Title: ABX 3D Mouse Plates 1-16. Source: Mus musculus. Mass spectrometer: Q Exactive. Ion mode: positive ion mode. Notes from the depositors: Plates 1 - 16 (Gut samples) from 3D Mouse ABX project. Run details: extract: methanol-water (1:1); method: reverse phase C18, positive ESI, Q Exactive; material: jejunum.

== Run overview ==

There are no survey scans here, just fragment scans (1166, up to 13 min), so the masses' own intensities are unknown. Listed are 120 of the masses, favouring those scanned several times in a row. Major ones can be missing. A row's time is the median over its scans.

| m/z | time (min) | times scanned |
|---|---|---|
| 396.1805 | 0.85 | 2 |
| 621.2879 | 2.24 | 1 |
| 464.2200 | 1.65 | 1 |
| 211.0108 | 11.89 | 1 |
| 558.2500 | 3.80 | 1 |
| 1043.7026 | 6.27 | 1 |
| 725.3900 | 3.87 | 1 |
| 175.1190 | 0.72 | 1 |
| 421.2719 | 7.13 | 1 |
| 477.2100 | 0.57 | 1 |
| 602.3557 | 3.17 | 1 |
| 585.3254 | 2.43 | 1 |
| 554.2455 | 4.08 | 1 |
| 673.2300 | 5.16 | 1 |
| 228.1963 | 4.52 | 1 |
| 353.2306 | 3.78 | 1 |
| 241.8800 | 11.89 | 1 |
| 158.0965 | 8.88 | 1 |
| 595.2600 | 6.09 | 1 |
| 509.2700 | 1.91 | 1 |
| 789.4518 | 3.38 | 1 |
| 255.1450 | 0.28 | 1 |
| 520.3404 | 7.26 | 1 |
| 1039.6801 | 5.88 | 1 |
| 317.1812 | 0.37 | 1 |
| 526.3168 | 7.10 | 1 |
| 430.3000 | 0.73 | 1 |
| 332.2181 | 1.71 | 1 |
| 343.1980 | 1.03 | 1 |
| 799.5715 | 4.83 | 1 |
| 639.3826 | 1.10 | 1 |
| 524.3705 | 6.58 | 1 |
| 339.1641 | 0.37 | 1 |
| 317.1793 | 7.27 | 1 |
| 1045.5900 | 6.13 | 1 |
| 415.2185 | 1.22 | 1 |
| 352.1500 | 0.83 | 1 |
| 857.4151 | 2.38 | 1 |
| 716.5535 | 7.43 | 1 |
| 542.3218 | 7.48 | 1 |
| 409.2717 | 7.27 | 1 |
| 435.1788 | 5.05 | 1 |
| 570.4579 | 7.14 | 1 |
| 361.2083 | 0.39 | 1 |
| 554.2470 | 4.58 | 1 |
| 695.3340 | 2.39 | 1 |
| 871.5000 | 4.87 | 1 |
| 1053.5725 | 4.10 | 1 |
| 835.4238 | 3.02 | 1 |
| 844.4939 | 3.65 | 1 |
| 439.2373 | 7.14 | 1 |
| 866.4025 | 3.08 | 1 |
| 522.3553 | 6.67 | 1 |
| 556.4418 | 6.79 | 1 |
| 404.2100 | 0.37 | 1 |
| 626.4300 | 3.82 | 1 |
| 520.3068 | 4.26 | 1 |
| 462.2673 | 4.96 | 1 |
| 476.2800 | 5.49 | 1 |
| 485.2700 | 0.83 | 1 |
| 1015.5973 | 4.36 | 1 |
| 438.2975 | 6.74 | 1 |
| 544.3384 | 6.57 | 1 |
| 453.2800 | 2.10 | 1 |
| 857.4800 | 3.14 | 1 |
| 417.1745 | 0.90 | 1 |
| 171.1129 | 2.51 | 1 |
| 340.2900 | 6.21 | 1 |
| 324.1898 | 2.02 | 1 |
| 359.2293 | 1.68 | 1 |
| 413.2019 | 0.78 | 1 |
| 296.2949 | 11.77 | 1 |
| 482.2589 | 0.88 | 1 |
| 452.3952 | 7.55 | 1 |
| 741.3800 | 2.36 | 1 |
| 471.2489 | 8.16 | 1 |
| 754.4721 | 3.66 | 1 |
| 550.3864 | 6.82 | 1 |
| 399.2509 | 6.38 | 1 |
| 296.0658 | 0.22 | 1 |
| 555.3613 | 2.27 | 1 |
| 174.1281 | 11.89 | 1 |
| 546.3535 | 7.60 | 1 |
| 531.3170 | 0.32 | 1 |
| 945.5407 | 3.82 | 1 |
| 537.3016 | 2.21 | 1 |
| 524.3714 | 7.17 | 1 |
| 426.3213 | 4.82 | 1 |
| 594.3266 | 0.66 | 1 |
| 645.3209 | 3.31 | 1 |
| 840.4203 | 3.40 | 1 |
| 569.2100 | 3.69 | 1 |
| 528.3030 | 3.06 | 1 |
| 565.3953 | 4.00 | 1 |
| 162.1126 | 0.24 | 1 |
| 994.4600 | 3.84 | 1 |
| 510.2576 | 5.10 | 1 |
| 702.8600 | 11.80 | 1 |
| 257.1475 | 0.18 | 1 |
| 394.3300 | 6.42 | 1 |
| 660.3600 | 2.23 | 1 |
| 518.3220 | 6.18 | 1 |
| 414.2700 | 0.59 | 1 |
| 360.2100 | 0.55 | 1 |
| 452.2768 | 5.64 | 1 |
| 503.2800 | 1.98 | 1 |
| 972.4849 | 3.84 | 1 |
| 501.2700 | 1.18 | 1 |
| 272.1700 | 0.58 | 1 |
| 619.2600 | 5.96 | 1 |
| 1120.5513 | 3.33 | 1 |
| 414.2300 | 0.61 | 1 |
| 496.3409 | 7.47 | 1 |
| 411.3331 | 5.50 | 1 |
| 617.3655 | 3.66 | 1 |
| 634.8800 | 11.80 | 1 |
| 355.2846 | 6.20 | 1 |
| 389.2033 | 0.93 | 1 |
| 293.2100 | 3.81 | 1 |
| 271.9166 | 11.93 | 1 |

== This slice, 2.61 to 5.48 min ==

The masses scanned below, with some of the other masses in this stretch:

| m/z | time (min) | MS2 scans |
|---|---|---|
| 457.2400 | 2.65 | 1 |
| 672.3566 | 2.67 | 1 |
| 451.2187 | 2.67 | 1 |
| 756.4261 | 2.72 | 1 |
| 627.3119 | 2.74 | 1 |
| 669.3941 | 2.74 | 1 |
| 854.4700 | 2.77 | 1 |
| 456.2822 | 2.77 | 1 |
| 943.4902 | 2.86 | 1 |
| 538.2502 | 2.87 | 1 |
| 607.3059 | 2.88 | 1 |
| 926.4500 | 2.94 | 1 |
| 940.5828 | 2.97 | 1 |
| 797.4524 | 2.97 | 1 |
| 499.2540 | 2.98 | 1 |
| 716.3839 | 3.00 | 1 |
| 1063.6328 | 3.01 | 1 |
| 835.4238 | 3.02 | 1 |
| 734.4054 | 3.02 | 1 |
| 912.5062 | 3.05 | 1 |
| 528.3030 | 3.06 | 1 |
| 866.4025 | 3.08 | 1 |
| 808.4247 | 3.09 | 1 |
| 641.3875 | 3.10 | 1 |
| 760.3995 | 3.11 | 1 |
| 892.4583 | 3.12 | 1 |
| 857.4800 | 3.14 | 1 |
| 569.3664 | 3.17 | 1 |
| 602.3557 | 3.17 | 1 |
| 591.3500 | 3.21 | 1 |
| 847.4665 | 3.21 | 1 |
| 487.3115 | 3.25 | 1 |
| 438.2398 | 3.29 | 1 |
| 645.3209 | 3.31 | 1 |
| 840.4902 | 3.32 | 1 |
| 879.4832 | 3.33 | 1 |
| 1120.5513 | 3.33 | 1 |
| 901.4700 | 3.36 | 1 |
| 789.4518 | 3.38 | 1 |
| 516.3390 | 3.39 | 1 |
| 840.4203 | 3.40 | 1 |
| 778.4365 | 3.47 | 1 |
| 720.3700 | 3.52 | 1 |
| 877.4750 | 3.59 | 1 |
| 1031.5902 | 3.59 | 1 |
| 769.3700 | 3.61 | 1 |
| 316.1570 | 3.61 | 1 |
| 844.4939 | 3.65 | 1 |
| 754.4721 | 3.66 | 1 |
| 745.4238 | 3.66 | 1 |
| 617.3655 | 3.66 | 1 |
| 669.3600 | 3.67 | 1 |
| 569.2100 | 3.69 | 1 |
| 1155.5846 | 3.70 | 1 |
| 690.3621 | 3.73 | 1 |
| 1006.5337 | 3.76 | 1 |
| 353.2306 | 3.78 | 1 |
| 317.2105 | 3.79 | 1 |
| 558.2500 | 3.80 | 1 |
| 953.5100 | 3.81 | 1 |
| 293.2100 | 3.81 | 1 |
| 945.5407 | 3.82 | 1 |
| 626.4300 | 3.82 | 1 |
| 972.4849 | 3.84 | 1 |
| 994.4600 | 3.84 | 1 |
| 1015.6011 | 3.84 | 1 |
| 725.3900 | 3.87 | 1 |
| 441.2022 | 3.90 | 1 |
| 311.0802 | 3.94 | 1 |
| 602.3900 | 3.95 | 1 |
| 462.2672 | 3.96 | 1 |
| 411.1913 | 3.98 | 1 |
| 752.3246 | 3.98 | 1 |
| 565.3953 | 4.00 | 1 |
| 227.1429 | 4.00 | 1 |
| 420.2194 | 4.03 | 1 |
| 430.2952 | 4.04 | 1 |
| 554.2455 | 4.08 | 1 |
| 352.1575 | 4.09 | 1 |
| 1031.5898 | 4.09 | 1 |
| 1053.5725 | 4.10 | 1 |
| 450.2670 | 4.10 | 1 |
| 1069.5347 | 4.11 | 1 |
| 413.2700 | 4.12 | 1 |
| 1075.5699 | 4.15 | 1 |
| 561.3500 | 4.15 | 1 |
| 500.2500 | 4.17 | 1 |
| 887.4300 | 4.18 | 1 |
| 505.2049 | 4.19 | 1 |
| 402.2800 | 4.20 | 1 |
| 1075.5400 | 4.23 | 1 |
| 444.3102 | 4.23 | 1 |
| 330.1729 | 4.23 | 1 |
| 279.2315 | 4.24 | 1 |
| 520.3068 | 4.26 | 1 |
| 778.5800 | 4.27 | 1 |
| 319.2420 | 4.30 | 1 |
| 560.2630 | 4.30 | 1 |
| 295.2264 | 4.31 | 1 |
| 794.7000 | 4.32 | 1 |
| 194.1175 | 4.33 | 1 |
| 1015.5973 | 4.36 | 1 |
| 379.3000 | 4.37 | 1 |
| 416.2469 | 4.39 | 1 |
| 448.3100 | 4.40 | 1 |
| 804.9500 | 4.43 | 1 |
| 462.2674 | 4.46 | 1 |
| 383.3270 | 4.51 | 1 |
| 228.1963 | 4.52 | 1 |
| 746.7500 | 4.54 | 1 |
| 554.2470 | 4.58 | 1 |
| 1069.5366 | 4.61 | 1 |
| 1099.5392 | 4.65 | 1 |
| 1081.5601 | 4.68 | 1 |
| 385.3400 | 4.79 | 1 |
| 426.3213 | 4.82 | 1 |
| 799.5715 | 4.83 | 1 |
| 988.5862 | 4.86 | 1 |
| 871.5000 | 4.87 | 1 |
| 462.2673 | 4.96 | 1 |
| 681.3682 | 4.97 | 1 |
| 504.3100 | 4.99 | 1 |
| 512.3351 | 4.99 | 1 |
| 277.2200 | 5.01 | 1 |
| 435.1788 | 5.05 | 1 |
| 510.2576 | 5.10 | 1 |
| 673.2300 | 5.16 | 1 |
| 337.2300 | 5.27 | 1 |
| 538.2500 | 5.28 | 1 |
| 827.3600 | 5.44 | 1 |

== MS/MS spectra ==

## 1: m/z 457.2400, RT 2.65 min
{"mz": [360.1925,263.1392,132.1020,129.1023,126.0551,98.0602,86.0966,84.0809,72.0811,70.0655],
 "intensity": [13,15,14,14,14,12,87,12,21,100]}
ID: Best ion formula, uncertain: C19H33N6O7+. The call may need more than this one scan.
Assigned peaks:
  70.0655 C4H8N+
  72.0811 C4H10N+
  84.0809 C5H10N+
  86.0966 C5H12N+
  98.0602 C5H8NO+
  126.0551 C6H8NO2+
  132.1020 C6H14NO2+
  263.1392 C14H19N2O3+

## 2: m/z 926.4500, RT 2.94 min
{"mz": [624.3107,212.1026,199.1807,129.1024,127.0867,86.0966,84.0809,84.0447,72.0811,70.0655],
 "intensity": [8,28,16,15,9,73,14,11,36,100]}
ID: By mass alone: 127.0867 C6H11N2O+, 86.0966 C5H12N+, 84.0809 C5H10N+, 84.0447 C4H6NO+, 72.0811 C4H10N+, 70.0655 C4H8N+. Possible markers: 86.0966 (leucine or isoleucine immonium), 70.0655 (proline immonium). No confident formula. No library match.

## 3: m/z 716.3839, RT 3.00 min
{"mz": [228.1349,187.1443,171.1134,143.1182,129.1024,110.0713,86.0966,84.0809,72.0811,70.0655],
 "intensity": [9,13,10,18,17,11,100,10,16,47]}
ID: Best ion formula, uncertain: C31H54N7O12+.
Assigned peaks:
  70.0655 C4H8N+
  72.0811 C4H10N+
  84.0809 C5H10N+
  86.0966 C5H12N+
  110.0713 C5H8N3+
  143.1182 C7H15N2O+
  171.1134 C8H15N2O2+
  187.1443 C9H19N2O2+
  228.1349 C10H18N3O3+

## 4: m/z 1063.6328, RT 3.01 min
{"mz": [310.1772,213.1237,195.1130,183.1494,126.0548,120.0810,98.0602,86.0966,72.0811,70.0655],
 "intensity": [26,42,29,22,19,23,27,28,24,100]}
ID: By mass alone: 126.0548 C6H8NO2+, 120.0810 C8H10N+, 98.0602 C5H8NO+, 86.0966 C5H12N+, 72.0811 C4H10N+, 70.0655 C4H8N+. Possible markers: 120.0810 (phenylalanine immonium), 86.0966 (leucine or isoleucine immonium), 70.0655 (proline immonium). No confident formula. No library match.

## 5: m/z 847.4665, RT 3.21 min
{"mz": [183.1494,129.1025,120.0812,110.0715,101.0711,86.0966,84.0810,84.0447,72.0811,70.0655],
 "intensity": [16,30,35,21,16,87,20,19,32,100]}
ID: By mass alone: 120.0812 C8H10N+, 110.0715 C5H8N3+, 101.0711 C4H9N2O+, 86.0966 C5H12N+, 84.0810 C5H10N+, 84.0447 C4H6NO+, 72.0811 C4H10N+, 70.0655 C4H8N+. Possible markers: 120.0812 (phenylalanine immonium), 110.0715 (histidine immonium), 86.0966 (leucine or isoleucine immonium). No confident formula. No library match.

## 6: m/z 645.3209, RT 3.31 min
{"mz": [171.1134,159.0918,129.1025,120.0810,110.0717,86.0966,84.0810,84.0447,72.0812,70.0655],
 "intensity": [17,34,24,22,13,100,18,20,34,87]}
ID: By mass alone: 171.1134 C8H15N2O2+, 159.0918 C10H11N2+, 120.0810 C8H10N+, 110.0717 C5H8N3+, 86.0966 C5H12N+, 84.0810 C5H10N+, 84.0447 C4H6NO+, 72.0812 C4H10N+, 70.0655 C4H8N+. Possible markers: 159.0918 (tryptophan immonium), 120.0810 (phenylalanine immonium), 86.0966 (leucine or isoleucine immonium). No confident formula. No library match.

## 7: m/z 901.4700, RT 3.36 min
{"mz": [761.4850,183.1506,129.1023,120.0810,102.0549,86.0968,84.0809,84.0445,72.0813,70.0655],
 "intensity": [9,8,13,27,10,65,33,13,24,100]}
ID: By mass alone: 120.0810 C8H10N+, 102.0549 C4H8NO2+, 86.0968 C5H12N+, 84.0809 C5H10N+, 84.0445 C4H6NO+, 72.0813 C4H10N+, 70.0655 C4H8N+. Possible markers: 120.0810 (phenylalanine immonium), 86.0968 (leucine or isoleucine immonium), 84.0809 (lysine or pipecolate immonium). No confident formula. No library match.

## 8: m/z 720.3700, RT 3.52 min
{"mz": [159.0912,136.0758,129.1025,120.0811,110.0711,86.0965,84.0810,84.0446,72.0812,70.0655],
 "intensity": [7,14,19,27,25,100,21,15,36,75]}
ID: By mass alone: 159.0912 C10H11N2+, 136.0758 C8H10NO+, 120.0811 C8H10N+, 110.0711 C5H8N3+, 86.0965 C5H12N+, 84.0810 C5H10N+, 84.0446 C4H6NO+, 72.0812 C4H10N+, 70.0655 C4H8N+. Possible markers: 120.0811 (phenylalanine immonium), 110.0711 (histidine immonium), 86.0965 (leucine or isoleucine immonium). Candidate ion formulas, none certain: C36H54N3O12+, score 0.19. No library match.

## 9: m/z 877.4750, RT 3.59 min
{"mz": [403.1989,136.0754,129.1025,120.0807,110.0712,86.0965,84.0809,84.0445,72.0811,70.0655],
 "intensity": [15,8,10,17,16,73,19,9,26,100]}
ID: By mass alone: 120.0807 C8H10N+, 110.0712 C5H8N3+, 86.0965 C5H12N+, 84.0809 C5H10N+, 84.0445 C4H6NO+, 72.0811 C4H10N+, 70.0655 C4H8N+. Possible markers: 120.0807 (phenylalanine immonium), 110.0712 (histidine immonium), 86.0965 (leucine or isoleucine immonium). No confident formula. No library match.

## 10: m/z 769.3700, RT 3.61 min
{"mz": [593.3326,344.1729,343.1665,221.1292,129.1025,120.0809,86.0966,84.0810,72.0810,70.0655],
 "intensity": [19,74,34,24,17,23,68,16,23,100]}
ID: By mass alone: 120.0809 C8H10N+, 86.0966 C5H12N+, 84.0810 C5H10N+, 72.0810 C4H10N+, 70.0655 C4H8N+. Possible markers: 120.0809 (phenylalanine immonium), 86.0966 (leucine or isoleucine immonium), 84.0810 (lysine or pipecolate immonium). No confident formula. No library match.

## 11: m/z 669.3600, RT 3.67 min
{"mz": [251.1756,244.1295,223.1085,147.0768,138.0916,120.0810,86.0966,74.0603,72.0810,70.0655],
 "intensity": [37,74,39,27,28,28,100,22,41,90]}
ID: By mass alone: 147.0768 C5H11N2O3+, 138.0916 C8H12NO+, 120.0810 C8H10N+, 86.0966 C5H12N+, 74.0603 C3H8NO+, 72.0810 C4H10N+, 70.0655 C4H8N+. Possible markers: 120.0810 (phenylalanine immonium), 86.0966 (leucine or isoleucine immonium), 70.0655 (proline immonium). No confident formula. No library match.

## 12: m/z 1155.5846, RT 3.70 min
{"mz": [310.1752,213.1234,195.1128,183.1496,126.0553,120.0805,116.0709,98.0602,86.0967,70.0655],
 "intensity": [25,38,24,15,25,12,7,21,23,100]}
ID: Best ion formula, uncertain: C52H84KN12O15+. This ion alone may not settle the call.
Assigned peaks:
  70.0655 C4H8N+
  86.0967 C5H12N+
  98.0602 C5H8NO+
  116.0709 C5H10NO2+
  120.0805 C8H10N+
  126.0553 C6H8NO2+
  183.1496 C10H19N2O+
  195.1128 C10H15N2O2+
  310.1752 C11H25KN7O+

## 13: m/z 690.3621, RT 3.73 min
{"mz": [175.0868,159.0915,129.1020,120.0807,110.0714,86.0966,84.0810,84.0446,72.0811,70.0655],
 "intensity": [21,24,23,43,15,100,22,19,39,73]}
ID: By mass alone: 159.0915 C10H11N2+, 120.0807 C8H10N+, 110.0714 C5H8N3+, 86.0966 C5H12N+, 84.0810 C5H10N+, 84.0446 C4H6NO+, 72.0811 C4H10N+, 70.0655 C4H8N+. Possible markers: 159.0915 (tryptophan immonium), 120.0807 (phenylalanine immonium), 86.0966 (leucine or isoleucine immonium). No confident formula. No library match.

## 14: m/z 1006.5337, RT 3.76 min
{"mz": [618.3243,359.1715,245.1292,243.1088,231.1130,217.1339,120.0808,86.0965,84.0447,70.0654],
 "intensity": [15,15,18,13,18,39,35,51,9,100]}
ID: By mass alone: 120.0808 C8H10N+, 86.0965 C5H12N+, 84.0447 C4H6NO+, 70.0654 C4H8N+. Possible markers: 120.0808 (phenylalanine immonium), 86.0965 (leucine or isoleucine immonium), 70.0654 (proline immonium). No confident formula. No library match.

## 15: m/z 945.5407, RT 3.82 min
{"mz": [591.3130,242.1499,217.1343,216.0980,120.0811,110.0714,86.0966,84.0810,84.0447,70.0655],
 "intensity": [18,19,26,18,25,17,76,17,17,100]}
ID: Ion C45H73N10O12+, likely [M+H]+ of C45H72N10O12; structure open.
Assigned peaks:
  70.0655 C4H8N+
  84.0447 C4H6NO+
  84.0810 C5H10N+
  86.0966 C5H12N+
  110.0714 C5H8N3+
  120.0811 C8H10N+
  216.0980 C8H14N3O4+
  217.1343 C13H17N2O+
  242.1499 C11H20N3O3+

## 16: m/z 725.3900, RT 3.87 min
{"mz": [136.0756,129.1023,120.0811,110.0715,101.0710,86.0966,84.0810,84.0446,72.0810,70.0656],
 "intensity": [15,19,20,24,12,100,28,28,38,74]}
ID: By mass alone: 136.0756 C8H10NO+, 120.0811 C8H10N+, 110.0715 C5H8N3+, 101.0710 C4H9N2O+, 86.0966 C5H12N+, 84.0810 C5H10N+, 84.0446 C4H6NO+, 72.0810 C4H10N+, 70.0656 C4H8N+. Possible markers: 136.0756 (tyrosine immonium), 120.0811 (phenylalanine immonium), 110.0715 (histidine immonium). No confident formula. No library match.

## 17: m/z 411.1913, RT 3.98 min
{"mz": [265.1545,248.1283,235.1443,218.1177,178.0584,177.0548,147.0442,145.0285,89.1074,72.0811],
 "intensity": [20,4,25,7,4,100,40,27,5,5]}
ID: Likely COc1cc(C=CC(=O)NCCCCNC(=O)C=Cc2ccc(O)cc2)ccc1O (C23H26N2O5, [M+H]+). Likely class: Cinnamic acids and derivatives.
Assigned peaks:
  72.0811 C4H10N+
  89.1074 C4H13N2+
  145.0285 C9H5O2+
  147.0442 C9H7O2+ coumaroyl acylium
  177.0548 C10H9O3+ feruloyl acylium
  218.1177 C13H16NO2+ (piece *CCCCNC(=O)C=Cc1ccc(O)cc1)
  235.1443 C13H19N2O2+ (piece *NCCCCNC(=O)C=Cc1ccc(O)cc1)
  248.1283 C14H18NO3+ (piece *CCCCNC(=O)C=Cc1ccc(O)c(OC)c1)
  265.1545 C14H21N2O3+
Possible structures for C23H26N2O5 [M+H]+ (probability):
  COc1cc(C=CC(=O)NCCCCNC(=O)C=Cc2ccc(O)cc2)ccc1O (73%)
  Coumaroyl feruloylputrescine, COc1cc(C=CC(=O)N(CCCCN)C(=O)C=Cc2ccc(O)cc2)ccc1O (4%)
  none of these (23%)

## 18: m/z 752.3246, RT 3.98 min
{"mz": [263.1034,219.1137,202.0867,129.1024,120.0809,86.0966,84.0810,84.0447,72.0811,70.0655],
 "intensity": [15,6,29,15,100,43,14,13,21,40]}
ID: Best ion formula, uncertain: C36H46N7O11+. Likely class: Polypeptides. A better scan would help confirm this.
Assigned peaks:
  70.0655 C4H8N+
  72.0811 C4H10N+
  84.0447 C4H6NO+
  84.0810 C5H10N+
  86.0966 C5H12N+
  120.0809 C8H10N+
  202.0867 C12H12NO2+
  219.1137 C12H15N2O2+

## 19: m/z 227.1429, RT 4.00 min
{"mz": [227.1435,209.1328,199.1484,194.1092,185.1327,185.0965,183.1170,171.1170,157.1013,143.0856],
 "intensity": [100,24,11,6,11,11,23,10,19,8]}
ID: Neutral losses: H2O to 209.1328, CO to 199.1484, C2H2O to 185.1327, C3H6 to 185.0965. By mass alone: 171.1170 C13H15+, 157.1013 C12H13+, 143.0856 C11H11+. No confident formula. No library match.

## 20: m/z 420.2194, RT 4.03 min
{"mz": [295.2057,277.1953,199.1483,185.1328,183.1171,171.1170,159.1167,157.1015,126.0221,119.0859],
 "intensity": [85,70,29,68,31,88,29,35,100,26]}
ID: By mass alone: 171.1170 C13H15+, 159.1167 C12H15+, 157.1015 C12H13+, 119.0859 C9H11+. Candidate ion formulas, none certain: C23H34NO4S+, score 0.50. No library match.

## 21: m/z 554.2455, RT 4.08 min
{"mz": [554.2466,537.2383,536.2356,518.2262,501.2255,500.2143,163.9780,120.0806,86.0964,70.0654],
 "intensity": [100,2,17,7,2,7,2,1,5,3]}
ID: Neutral losses: H2O to 536.2356, 2 H2O to 518.2262, 3 H2O to 500.2143. By mass alone: 120.0806 C8H10N+, 86.0964 C5H12N+, 70.0654 C4H8N+. Possible markers: 70.0654 (proline immonium). No confident formula. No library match.

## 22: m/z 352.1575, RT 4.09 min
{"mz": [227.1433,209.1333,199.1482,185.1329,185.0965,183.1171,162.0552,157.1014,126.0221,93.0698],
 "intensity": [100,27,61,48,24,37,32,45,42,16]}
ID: Best ion formula, uncertain: C18H26NO4S+.
Assigned peaks:
  93.0698 C7H9+
  126.0221 C2H8NO3S+
  157.1014 C12H13+
  162.0552 C9H8NO2+
  183.1171 C14H15+
  185.0965 C13H13O+
  185.1329 C14H17+
  199.1482 C15H19+
  209.1333 C16H17+
  227.1433 C16H19O+

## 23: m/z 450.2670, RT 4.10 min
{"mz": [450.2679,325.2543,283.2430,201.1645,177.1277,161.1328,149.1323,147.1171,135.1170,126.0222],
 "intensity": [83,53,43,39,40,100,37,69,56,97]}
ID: [M+H-2H2O]+ of C25H43NO6S; a weak lead is CC(CC(=O)NCCS(=O)(=O)O)C1CCC2C3C(O)CC4CC(O)CCC4(C)C3CCC12C or something close to it. Likely class: Steroids and steroid derivatives.
Assigned peaks:
  126.0222 C2H8NO3S+
  135.1170 C10H15+
  147.1171 C11H15+
  149.1323 C11H17+
  161.1328 C12H17+
  177.1277 C12H17O+
  201.1645 C15H21+
  283.2430 C21H31+
  450.2679 C25H40NO4S+ precursor

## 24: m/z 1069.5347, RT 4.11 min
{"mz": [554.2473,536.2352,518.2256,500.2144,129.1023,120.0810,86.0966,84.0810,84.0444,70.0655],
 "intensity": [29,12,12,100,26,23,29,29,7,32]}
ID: By mass alone: 120.0810 C8H10N+, 86.0966 C5H12N+, 84.0810 C5H10N+, 84.0444 C4H6NO+, 70.0655 C4H8N+. Possible markers: 120.0810 (phenylalanine immonium), 86.0966 (leucine or isoleucine immonium), 84.0810 (lysine or pipecolate immonium). No confident formula. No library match.

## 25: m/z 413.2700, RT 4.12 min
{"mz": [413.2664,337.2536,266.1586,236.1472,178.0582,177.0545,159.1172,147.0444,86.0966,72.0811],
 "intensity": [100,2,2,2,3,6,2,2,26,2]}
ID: By mass alone: 159.1172 C12H15+, 86.0966 C5H12N+, 72.0811 C4H10N+. Possible markers: 86.0966 (leucine or isoleucine immonium). No confident formula. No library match.

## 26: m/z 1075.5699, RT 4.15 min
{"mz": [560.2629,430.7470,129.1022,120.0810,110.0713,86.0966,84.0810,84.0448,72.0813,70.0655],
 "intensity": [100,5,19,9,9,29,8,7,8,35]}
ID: By mass alone: 120.0810 C8H10N+, 110.0713 C5H8N3+, 86.0966 C5H12N+, 84.0810 C5H10N+, 84.0448 C4H6NO+, 72.0813 C4H10N+, 70.0655 C4H8N+. Possible markers: 86.0966 (leucine or isoleucine immonium), 70.0655 (proline immonium). No confident formula. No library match.

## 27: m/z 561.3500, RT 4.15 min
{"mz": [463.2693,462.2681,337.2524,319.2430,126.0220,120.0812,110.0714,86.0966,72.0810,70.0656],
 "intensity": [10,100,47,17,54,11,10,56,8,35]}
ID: By mass alone: 120.0812 C8H10N+, 110.0714 C5H8N3+, 86.0966 C5H12N+, 72.0810 C4H10N+, 70.0656 C4H8N+. Possible markers: 86.0966 (leucine or isoleucine immonium), 70.0656 (proline immonium). No confident formula. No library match.

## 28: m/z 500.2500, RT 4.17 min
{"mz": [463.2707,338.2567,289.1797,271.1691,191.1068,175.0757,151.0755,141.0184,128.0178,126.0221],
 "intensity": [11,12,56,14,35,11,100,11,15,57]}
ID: Ion C24H38NO10+, likely [M+NH4]+ of C24H34O10; structure open.
Assigned peaks:
  141.0184 C6H5O4+
  151.0755 C9H11O2+
  175.0757 C11H11O2+
  191.1068 C12H15O2+
  271.1691 C18H23O2+
  289.1797 C18H25O3+

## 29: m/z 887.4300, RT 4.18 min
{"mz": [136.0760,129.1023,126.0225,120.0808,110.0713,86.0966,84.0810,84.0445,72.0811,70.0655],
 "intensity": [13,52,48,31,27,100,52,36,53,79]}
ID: By mass alone: 136.0760 C8H10NO+, 120.0808 C8H10N+, 110.0713 C5H8N3+, 86.0966 C5H12N+, 84.0810 C5H10N+, 84.0445 C4H6NO+, 72.0811 C4H10N+, 70.0655 C4H8N+. Possible markers: 120.0808 (phenylalanine immonium), 110.0713 (histidine immonium), 86.0966 (leucine or isoleucine immonium). No confident formula. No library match.

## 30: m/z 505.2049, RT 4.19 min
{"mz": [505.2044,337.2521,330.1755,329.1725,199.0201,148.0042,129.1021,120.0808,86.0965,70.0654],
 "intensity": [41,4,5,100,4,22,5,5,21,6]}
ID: Elutes with scan 28, and the two masses fit one molecule, C24H34O10, as [M+NH4]+ there and [M+Na]+ here. From this scan alone: Neutral losses: C6H8O6 to 329.1725. By mass alone: 86.0965 C5H12N+, 70.0654 C4H8N+. Possible markers: 86.0965 (leucine or isoleucine immonium). No confident formula. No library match.

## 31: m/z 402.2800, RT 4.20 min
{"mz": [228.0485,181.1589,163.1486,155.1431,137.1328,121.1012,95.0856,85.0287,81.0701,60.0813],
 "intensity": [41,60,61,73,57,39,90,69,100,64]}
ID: By mass alone: 163.1486 C12H19+, 155.1431 C10H19O+, 137.1328 C10H17+, 121.1012 C9H13+, 95.0856 C7H11+, 85.0287 C4H5O2+, 81.0701 C6H9+, 60.0813 C3H10N+. Possible markers: 85.0287 (the acylcarnitine marker). Candidate ion formulas, none certain: C28H36NO+, score 0.37. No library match.

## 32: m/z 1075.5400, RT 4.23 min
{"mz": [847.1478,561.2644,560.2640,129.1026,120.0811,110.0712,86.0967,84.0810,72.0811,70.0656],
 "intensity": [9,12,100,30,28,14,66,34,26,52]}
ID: By mass alone: 120.0811 C8H10N+, 110.0712 C5H8N3+, 86.0967 C5H12N+, 84.0810 C5H10N+, 72.0811 C4H10N+, 70.0656 C4H8N+. Possible markers: 120.0811 (phenylalanine immonium), 86.0967 (leucine or isoleucine immonium), 84.0810 (lysine or pipecolate immonium). No confident formula. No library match.

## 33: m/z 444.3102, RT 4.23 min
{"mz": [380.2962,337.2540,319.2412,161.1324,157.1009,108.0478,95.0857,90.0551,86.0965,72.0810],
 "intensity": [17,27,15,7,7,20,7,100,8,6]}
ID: Ion C27H42NO4+, likely [M+H-2H2O]+ of C27H45NO6; structure open. Likely class: Steroids and steroid derivatives.
Assigned peaks:
  72.0810 C4H10N+
  86.0965 C5H12N+
  90.0551 C3H8NO2+
  95.0857 C7H11+
  157.1009 C12H13+
  161.1324 C12H17+
  319.2412 C24H31+
  337.2540 C24H33O+
  380.2962 C26H38NO+
Possible structures for C27H45NO6 [M+H-2H2O]+ (probability):
  Ala-aMCA, CC(NC(=O)CCC(C)C1CCC2C3C(O)C(O)C4CC(O)CCC4(C)C3CCC12C)C(=O)O (in silico) (22%)
  none of these (78%)

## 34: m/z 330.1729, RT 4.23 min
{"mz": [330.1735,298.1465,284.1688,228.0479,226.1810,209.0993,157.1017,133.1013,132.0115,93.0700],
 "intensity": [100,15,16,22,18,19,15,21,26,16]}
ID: Best ion formula, uncertain: C16H28NO4S+.
Assigned peaks:
  93.0700 C7H9+
  132.0115 C4H6NO2S+
  133.1013 C10H13+
  157.1017 C12H13+
  209.0993 C12H17OS+
  226.1810 C13H24NO2+
  284.1688 C15H26NO2S+
  298.1465 C15H24NO3S+
  330.1735 C16H28NO4S+ precursor
Possible structures for C16H27NO4S [M+H]+ (probability):
  COC(=O)CCCCCCC=CCCC1NC(C(=O)O)CS1 (in silico) (11%)
  none of these (89%)

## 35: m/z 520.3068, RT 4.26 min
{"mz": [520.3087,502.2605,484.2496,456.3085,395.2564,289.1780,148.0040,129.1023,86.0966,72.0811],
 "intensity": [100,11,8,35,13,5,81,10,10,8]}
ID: Ion C27H47NNaO5S+, likely [M+Na]+ of C27H47NO5S; structure open.
Assigned peaks:
  72.0811 C4H10N+
  86.0966 C5H12N+
  289.1780 C16H26NaO3+
  456.3085 C26H43NNaO4+
  520.3087 C27H47NNaO5S+ precursor
Possible structures for C27H47NO5S [M+Na]+ (probability):
  CC1CCC2(C)C(C1)CC(O)C1C2CCC2(C)C(C(C)CCC(=O)NCCS(=O)(=O)O)CCC12 (8%)
  CC(CCC(=O)NCCS(=O)(=O)O)C1CCC2C1(C)CCC1C3(C)CCCCC3CC(O)C12C (7%)
  COC1CCC2(C)C(CCC3C2CCC2(C)C(C(C)CCC(=O)NCCS(=O)(=O)O)CCC32)C1 (in silico) (7%)
  CC(CCCC(=O)NCCS(=O)(=O)O)C1CCC2C3CCC4CC(O)CCC4(C)C3CCC12C (in silico) (4%)
  CC(CC(C)C1CCC2C3CCC4CC(O)CCC4(C)C3CCC12C)C(=O)NCCS(=O)(=O)O (4%)
  none of these (70%)

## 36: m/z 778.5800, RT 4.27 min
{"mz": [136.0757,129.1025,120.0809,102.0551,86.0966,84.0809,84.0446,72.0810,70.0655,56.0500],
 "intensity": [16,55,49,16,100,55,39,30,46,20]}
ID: By mass alone: 136.0757 C8H10NO+, 120.0809 C8H10N+, 102.0551 C4H8NO2+, 86.0966 C5H12N+, 84.0809 C5H10N+, 84.0446 C4H6NO+, 72.0810 C4H10N+, 70.0655 C4H8N+, 56.0500 C3H6N+. Possible markers: 136.0757 (tyrosine immonium), 120.0809 (phenylalanine immonium), 86.0966 (leucine or isoleucine immonium). No confident formula. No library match.

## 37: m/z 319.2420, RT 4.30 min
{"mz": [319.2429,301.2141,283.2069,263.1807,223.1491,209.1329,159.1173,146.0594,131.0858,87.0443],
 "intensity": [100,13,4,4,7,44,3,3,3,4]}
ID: Ion formula C24H31+; adduct and structure open. A better scan would help confirm this.
Assigned peaks:
  131.0858 C10H11+
  159.1173 C12H15+
  209.1329 C16H17+
  223.1491 C17H19+
  263.1807 C20H23+
  319.2429 C24H31+ precursor

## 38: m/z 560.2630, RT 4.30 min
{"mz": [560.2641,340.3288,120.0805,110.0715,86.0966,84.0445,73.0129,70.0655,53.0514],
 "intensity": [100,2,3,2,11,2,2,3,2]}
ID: By mass alone: 120.0805 C8H10N+, 110.0715 C5H8N3+, 86.0966 C5H12N+, 84.0445 C4H6NO+, 70.0655 C4H8N+. Possible markers: 120.0805 (phenylalanine immonium), 110.0715 (histidine immonium), 86.0966 (leucine or isoleucine immonium). No confident formula. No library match.

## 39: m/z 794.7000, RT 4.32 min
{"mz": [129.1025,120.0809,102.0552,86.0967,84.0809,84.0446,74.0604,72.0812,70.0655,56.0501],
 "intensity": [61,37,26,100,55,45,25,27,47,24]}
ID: By mass alone: 120.0809 C8H10N+, 102.0552 C4H8NO2+, 86.0967 C5H12N+, 84.0809 C5H10N+, 84.0446 C4H6NO+, 74.0604 C3H8NO+, 72.0812 C4H10N+, 70.0655 C4H8N+, 56.0501 C3H6N+. Possible markers: 120.0809 (phenylalanine immonium), 86.0967 (leucine or isoleucine immonium), 84.0809 (lysine or pipecolate immonium). No confident formula. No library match.

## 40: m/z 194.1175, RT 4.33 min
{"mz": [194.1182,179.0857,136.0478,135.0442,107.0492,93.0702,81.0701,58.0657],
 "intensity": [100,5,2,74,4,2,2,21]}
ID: [M]+ of C11H16NO2; best candidate, uncertain: (4-carboxyphenyl)methyl-trimethylazanium, C[N+](C)(C)Cc1ccc(C(=O)O)cc1.
Assigned peaks:
  58.0657 C3H8N+
  107.0492 C7H7O+
  135.0442 C8H7O2+
  194.1182 C11H16NO2+ precursor
Possible structures for C11H16NO2 [M]+ (probability):
  (4-carboxyphenyl)methyl-trimethylazanium, C[N+](C)(C)Cc1ccc(C(=O)O)cc1 (57%)
  (3-carboxyphenyl)methyl-trimethylazanium, C[N+](C)(C)Cc1cccc(C(=O)O)c1 (6%)
  none of these (37%)

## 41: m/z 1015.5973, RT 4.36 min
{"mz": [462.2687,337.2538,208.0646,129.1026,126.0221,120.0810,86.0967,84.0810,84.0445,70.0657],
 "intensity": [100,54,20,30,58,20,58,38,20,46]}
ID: By mass alone: 120.0810 C8H10N+, 86.0967 C5H12N+, 84.0810 C5H10N+, 84.0445 C4H6NO+, 70.0657 C4H8N+. Possible markers: 120.0810 (phenylalanine immonium), 86.0967 (leucine or isoleucine immonium), 84.0810 (lysine or pipecolate immonium). No confident formula. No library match.

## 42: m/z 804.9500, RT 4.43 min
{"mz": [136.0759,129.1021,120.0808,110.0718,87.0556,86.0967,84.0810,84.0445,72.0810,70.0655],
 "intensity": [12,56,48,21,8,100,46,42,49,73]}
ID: By mass alone: 136.0759 C8H10NO+, 120.0808 C8H10N+, 110.0718 C5H8N3+, 87.0556 C3H7N2O+, 86.0967 C5H12N+, 84.0810 C5H10N+, 84.0445 C4H6NO+, 72.0810 C4H10N+, 70.0655 C4H8N+. Possible markers: 120.0808 (phenylalanine immonium), 110.0718 (histidine immonium), 86.0967 (leucine or isoleucine immonium). No confident formula. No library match.

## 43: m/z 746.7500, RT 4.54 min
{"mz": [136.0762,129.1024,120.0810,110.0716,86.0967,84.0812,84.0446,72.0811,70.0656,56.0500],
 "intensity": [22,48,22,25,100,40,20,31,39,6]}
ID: By mass alone: 136.0762 C8H10NO+, 120.0810 C8H10N+, 110.0716 C5H8N3+, 86.0967 C5H12N+, 84.0812 C5H10N+, 84.0446 C4H6NO+, 72.0811 C4H10N+, 70.0656 C4H8N+, 56.0500 C3H6N+. Possible markers: 136.0762 (tyrosine immonium), 120.0810 (phenylalanine immonium), 110.0716 (histidine immonium). Candidate ion formulas, none certain: C48H96N3O2+, score 0.19. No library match.

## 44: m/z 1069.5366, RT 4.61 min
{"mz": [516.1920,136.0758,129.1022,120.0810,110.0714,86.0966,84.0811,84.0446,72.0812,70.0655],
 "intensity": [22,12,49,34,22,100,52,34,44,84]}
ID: By mass alone: 136.0758 C8H10NO+, 120.0810 C8H10N+, 110.0714 C5H8N3+, 86.0966 C5H12N+, 84.0811 C5H10N+, 84.0446 C4H6NO+, 72.0812 C4H10N+, 70.0655 C4H8N+. Possible markers: 120.0810 (phenylalanine immonium), 110.0714 (histidine immonium), 86.0966 (leucine or isoleucine immonium). No confident formula. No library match.

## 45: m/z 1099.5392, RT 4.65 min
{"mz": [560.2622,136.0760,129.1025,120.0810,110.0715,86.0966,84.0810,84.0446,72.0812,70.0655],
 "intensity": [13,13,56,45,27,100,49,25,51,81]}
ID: By mass alone: 136.0760 C8H10NO+, 120.0810 C8H10N+, 110.0715 C5H8N3+, 86.0966 C5H12N+, 84.0810 C5H10N+, 84.0446 C4H6NO+, 72.0812 C4H10N+, 70.0655 C4H8N+. Possible markers: 120.0810 (phenylalanine immonium), 110.0715 (histidine immonium), 86.0966 (leucine or isoleucine immonium). No confident formula. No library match.

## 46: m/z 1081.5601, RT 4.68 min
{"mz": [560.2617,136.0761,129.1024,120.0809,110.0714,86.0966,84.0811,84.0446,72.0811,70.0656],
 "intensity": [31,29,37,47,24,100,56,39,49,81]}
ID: By mass alone: 136.0761 C8H10NO+, 120.0809 C8H10N+, 110.0714 C5H8N3+, 86.0966 C5H12N+, 84.0811 C5H10N+, 84.0446 C4H6NO+, 72.0811 C4H10N+, 70.0656 C4H8N+. Possible markers: 136.0761 (tyrosine immonium), 120.0809 (phenylalanine immonium), 110.0714 (histidine immonium). No confident formula. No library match.

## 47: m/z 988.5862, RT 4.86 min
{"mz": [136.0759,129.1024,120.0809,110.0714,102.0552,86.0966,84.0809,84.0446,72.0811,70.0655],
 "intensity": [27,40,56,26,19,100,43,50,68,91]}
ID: By mass alone: 136.0759 C8H10NO+, 120.0809 C8H10N+, 110.0714 C5H8N3+, 102.0552 C4H8NO2+, 86.0966 C5H12N+, 84.0809 C5H10N+, 84.0446 C4H6NO+, 72.0811 C4H10N+, 70.0655 C4H8N+. Possible markers: 136.0759 (tyrosine immonium), 120.0809 (phenylalanine immonium), 110.0714 (histidine immonium). No confident formula. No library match.

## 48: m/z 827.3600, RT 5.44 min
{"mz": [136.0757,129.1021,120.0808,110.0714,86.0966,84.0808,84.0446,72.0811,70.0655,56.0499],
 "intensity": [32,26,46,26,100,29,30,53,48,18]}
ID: By mass alone: 136.0757 C8H10NO+, 120.0808 C8H10N+, 110.0714 C5H8N3+, 86.0966 C5H12N+, 84.0808 C5H10N+, 84.0446 C4H6NO+, 72.0811 C4H10N+, 70.0655 C4H8N+, 56.0499 C3H6N+. Possible markers: 136.0757 (tyrosine immonium), 120.0808 (phenylalanine immonium), 110.0714 (histidine immonium). No confident formula. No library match.

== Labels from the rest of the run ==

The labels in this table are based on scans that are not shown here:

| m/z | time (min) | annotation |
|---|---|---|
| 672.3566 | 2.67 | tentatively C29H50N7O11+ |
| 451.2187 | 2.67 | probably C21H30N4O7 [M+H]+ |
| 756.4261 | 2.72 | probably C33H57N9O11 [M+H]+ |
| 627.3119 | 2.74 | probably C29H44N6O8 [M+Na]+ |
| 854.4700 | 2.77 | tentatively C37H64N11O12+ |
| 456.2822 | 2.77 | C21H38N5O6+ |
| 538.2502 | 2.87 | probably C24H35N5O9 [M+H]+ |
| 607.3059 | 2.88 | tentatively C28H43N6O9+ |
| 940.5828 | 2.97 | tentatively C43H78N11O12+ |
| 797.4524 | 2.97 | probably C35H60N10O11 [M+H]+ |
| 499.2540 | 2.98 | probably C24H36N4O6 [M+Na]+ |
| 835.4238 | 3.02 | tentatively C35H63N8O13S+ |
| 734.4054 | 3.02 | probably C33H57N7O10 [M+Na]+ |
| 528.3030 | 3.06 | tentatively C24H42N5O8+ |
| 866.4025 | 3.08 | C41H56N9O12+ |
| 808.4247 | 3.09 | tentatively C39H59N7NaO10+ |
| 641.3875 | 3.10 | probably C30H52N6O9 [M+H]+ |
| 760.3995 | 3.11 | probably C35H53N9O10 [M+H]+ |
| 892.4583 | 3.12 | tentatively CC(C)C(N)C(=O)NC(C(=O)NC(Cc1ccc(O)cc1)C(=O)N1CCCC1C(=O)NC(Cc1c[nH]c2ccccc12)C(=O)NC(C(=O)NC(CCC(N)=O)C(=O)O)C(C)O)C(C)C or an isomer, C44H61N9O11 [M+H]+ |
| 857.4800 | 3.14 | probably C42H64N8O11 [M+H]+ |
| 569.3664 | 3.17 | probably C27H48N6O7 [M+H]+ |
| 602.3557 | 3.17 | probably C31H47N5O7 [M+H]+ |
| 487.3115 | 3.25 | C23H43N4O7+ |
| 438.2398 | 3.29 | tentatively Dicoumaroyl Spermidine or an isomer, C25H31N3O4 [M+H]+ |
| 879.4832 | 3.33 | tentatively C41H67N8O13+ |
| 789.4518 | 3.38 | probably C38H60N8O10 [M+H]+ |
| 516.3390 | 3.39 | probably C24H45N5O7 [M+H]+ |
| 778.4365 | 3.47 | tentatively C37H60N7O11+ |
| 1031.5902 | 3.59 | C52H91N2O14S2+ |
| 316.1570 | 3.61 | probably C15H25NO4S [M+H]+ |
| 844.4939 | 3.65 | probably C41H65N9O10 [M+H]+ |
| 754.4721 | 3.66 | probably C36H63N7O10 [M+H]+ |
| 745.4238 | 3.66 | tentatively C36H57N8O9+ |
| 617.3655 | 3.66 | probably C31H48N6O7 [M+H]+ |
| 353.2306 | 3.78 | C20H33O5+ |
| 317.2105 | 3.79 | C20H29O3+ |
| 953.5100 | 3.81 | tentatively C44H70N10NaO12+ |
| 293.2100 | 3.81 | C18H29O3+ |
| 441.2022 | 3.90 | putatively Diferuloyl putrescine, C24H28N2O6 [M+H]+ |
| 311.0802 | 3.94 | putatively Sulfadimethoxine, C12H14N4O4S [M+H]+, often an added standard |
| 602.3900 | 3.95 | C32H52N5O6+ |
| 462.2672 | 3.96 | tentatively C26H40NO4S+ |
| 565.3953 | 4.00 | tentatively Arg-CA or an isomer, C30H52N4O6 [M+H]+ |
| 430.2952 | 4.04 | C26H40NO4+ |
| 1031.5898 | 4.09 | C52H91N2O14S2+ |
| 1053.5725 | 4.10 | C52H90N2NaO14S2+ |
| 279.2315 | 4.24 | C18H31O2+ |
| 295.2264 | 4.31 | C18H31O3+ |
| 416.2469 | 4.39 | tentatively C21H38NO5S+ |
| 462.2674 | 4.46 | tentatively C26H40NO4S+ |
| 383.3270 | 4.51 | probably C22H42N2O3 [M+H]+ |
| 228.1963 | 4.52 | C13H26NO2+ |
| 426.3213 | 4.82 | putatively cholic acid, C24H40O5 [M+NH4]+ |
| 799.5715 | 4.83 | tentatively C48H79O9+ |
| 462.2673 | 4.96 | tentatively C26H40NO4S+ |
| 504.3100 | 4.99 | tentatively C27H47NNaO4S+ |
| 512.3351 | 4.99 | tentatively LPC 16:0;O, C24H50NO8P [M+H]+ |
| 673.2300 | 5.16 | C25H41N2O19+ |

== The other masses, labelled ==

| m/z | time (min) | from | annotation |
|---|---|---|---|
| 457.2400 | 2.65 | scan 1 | tentatively C19H33N6O7+ |
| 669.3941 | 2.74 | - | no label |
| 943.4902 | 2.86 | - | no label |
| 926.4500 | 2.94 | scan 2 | no label |
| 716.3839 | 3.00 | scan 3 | tentatively C31H54N7O12+ |
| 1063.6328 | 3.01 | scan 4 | no label |
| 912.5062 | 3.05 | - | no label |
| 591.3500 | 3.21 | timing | probably [M+Na]+ of the molecule that gives 569.3664 (C27H48N6O7) |
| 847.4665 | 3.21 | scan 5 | no label |
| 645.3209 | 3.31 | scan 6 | no label |
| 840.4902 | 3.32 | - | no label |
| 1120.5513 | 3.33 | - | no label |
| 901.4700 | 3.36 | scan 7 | no label |
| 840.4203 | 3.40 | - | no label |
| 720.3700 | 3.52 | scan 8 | no label |
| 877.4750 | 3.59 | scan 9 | no label |
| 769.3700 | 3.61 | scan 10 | no label |
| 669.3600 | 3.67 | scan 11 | no label |
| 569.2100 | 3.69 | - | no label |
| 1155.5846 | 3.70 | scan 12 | tentatively C52H84KN12O15+ |
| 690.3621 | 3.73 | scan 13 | no label |
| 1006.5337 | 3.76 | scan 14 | no label |
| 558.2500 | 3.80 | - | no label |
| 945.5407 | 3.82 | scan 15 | probably C45H72N10O12 [M+H]+ |
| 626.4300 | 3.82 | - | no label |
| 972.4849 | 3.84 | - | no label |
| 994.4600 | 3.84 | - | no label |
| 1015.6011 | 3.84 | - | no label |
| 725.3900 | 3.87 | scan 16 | no label |
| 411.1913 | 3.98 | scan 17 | likely COc1cc(C=CC(=O)NCCCCNC(=O)C=Cc2ccc(O)cc2)ccc1O, C23H26N2O5 [M+H]+ |
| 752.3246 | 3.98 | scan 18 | tentatively C36H46N7O11+ |
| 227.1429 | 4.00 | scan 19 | no label |
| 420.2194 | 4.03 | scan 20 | no label |
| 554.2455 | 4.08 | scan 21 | no label |
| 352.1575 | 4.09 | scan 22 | tentatively C18H26NO4S+ |
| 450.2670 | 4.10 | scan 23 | tentatively CC(CC(=O)NCCS(=O)(=O)O)C1CCC2C3C(O)CC4CC(O)CCC4(C)C3CCC12C or an isomer, C25H43NO6S [M+H-2H2O]+ |
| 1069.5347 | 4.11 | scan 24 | no label |
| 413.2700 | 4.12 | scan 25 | no label |
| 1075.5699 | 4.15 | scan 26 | no label |
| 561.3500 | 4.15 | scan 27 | no label |
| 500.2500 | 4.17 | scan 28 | probably C24H34O10 [M+NH4]+ |
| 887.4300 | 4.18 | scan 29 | no label |
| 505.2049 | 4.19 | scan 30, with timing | probably [M+Na]+ of the molecule that gives 500.2500 (C24H34O10) |
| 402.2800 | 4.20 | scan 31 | no label |
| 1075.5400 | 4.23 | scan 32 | no label |
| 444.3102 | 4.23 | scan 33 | probably C27H45NO6 [M+H-2H2O]+ |
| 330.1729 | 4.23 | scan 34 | tentatively C16H28NO4S+ |
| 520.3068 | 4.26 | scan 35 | probably C27H47NO5S [M+Na]+ |
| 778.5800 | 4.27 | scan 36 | no label |
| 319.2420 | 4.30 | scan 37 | probably C24H31+ |
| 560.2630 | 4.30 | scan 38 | no label |
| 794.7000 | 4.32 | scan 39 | no label |
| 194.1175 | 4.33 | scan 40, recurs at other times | tentatively (4-carboxyphenyl)methyl-trimethylazanium, C11H16NO2 [M]+, usually a lab contaminant (perhaps background, or a peak's tail) |
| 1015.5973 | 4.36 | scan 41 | no label |
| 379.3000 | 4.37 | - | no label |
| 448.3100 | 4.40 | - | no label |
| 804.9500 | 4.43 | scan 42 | no label |
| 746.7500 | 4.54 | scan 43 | no label |
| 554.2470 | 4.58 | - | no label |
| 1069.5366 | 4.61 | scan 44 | no label |
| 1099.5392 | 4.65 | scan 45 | no label |
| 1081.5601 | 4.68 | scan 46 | no label |
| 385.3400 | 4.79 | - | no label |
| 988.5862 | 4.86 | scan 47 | no label |
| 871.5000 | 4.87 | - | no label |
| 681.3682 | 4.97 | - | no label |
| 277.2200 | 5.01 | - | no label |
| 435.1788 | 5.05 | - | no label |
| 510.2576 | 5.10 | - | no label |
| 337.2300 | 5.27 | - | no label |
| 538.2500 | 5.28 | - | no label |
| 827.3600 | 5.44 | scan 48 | no label |

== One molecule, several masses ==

- At 3.17 min, 2 masses probably come from one molecule, C27H48N6O7: 569.3664 [M+H]+ and 591.3500 [M+Na]+.
- At 4.17 min, 2 masses probably come from one molecule, C24H34O10: 500.2500 [M+NH4]+ and 505.2049 [M+Na]+.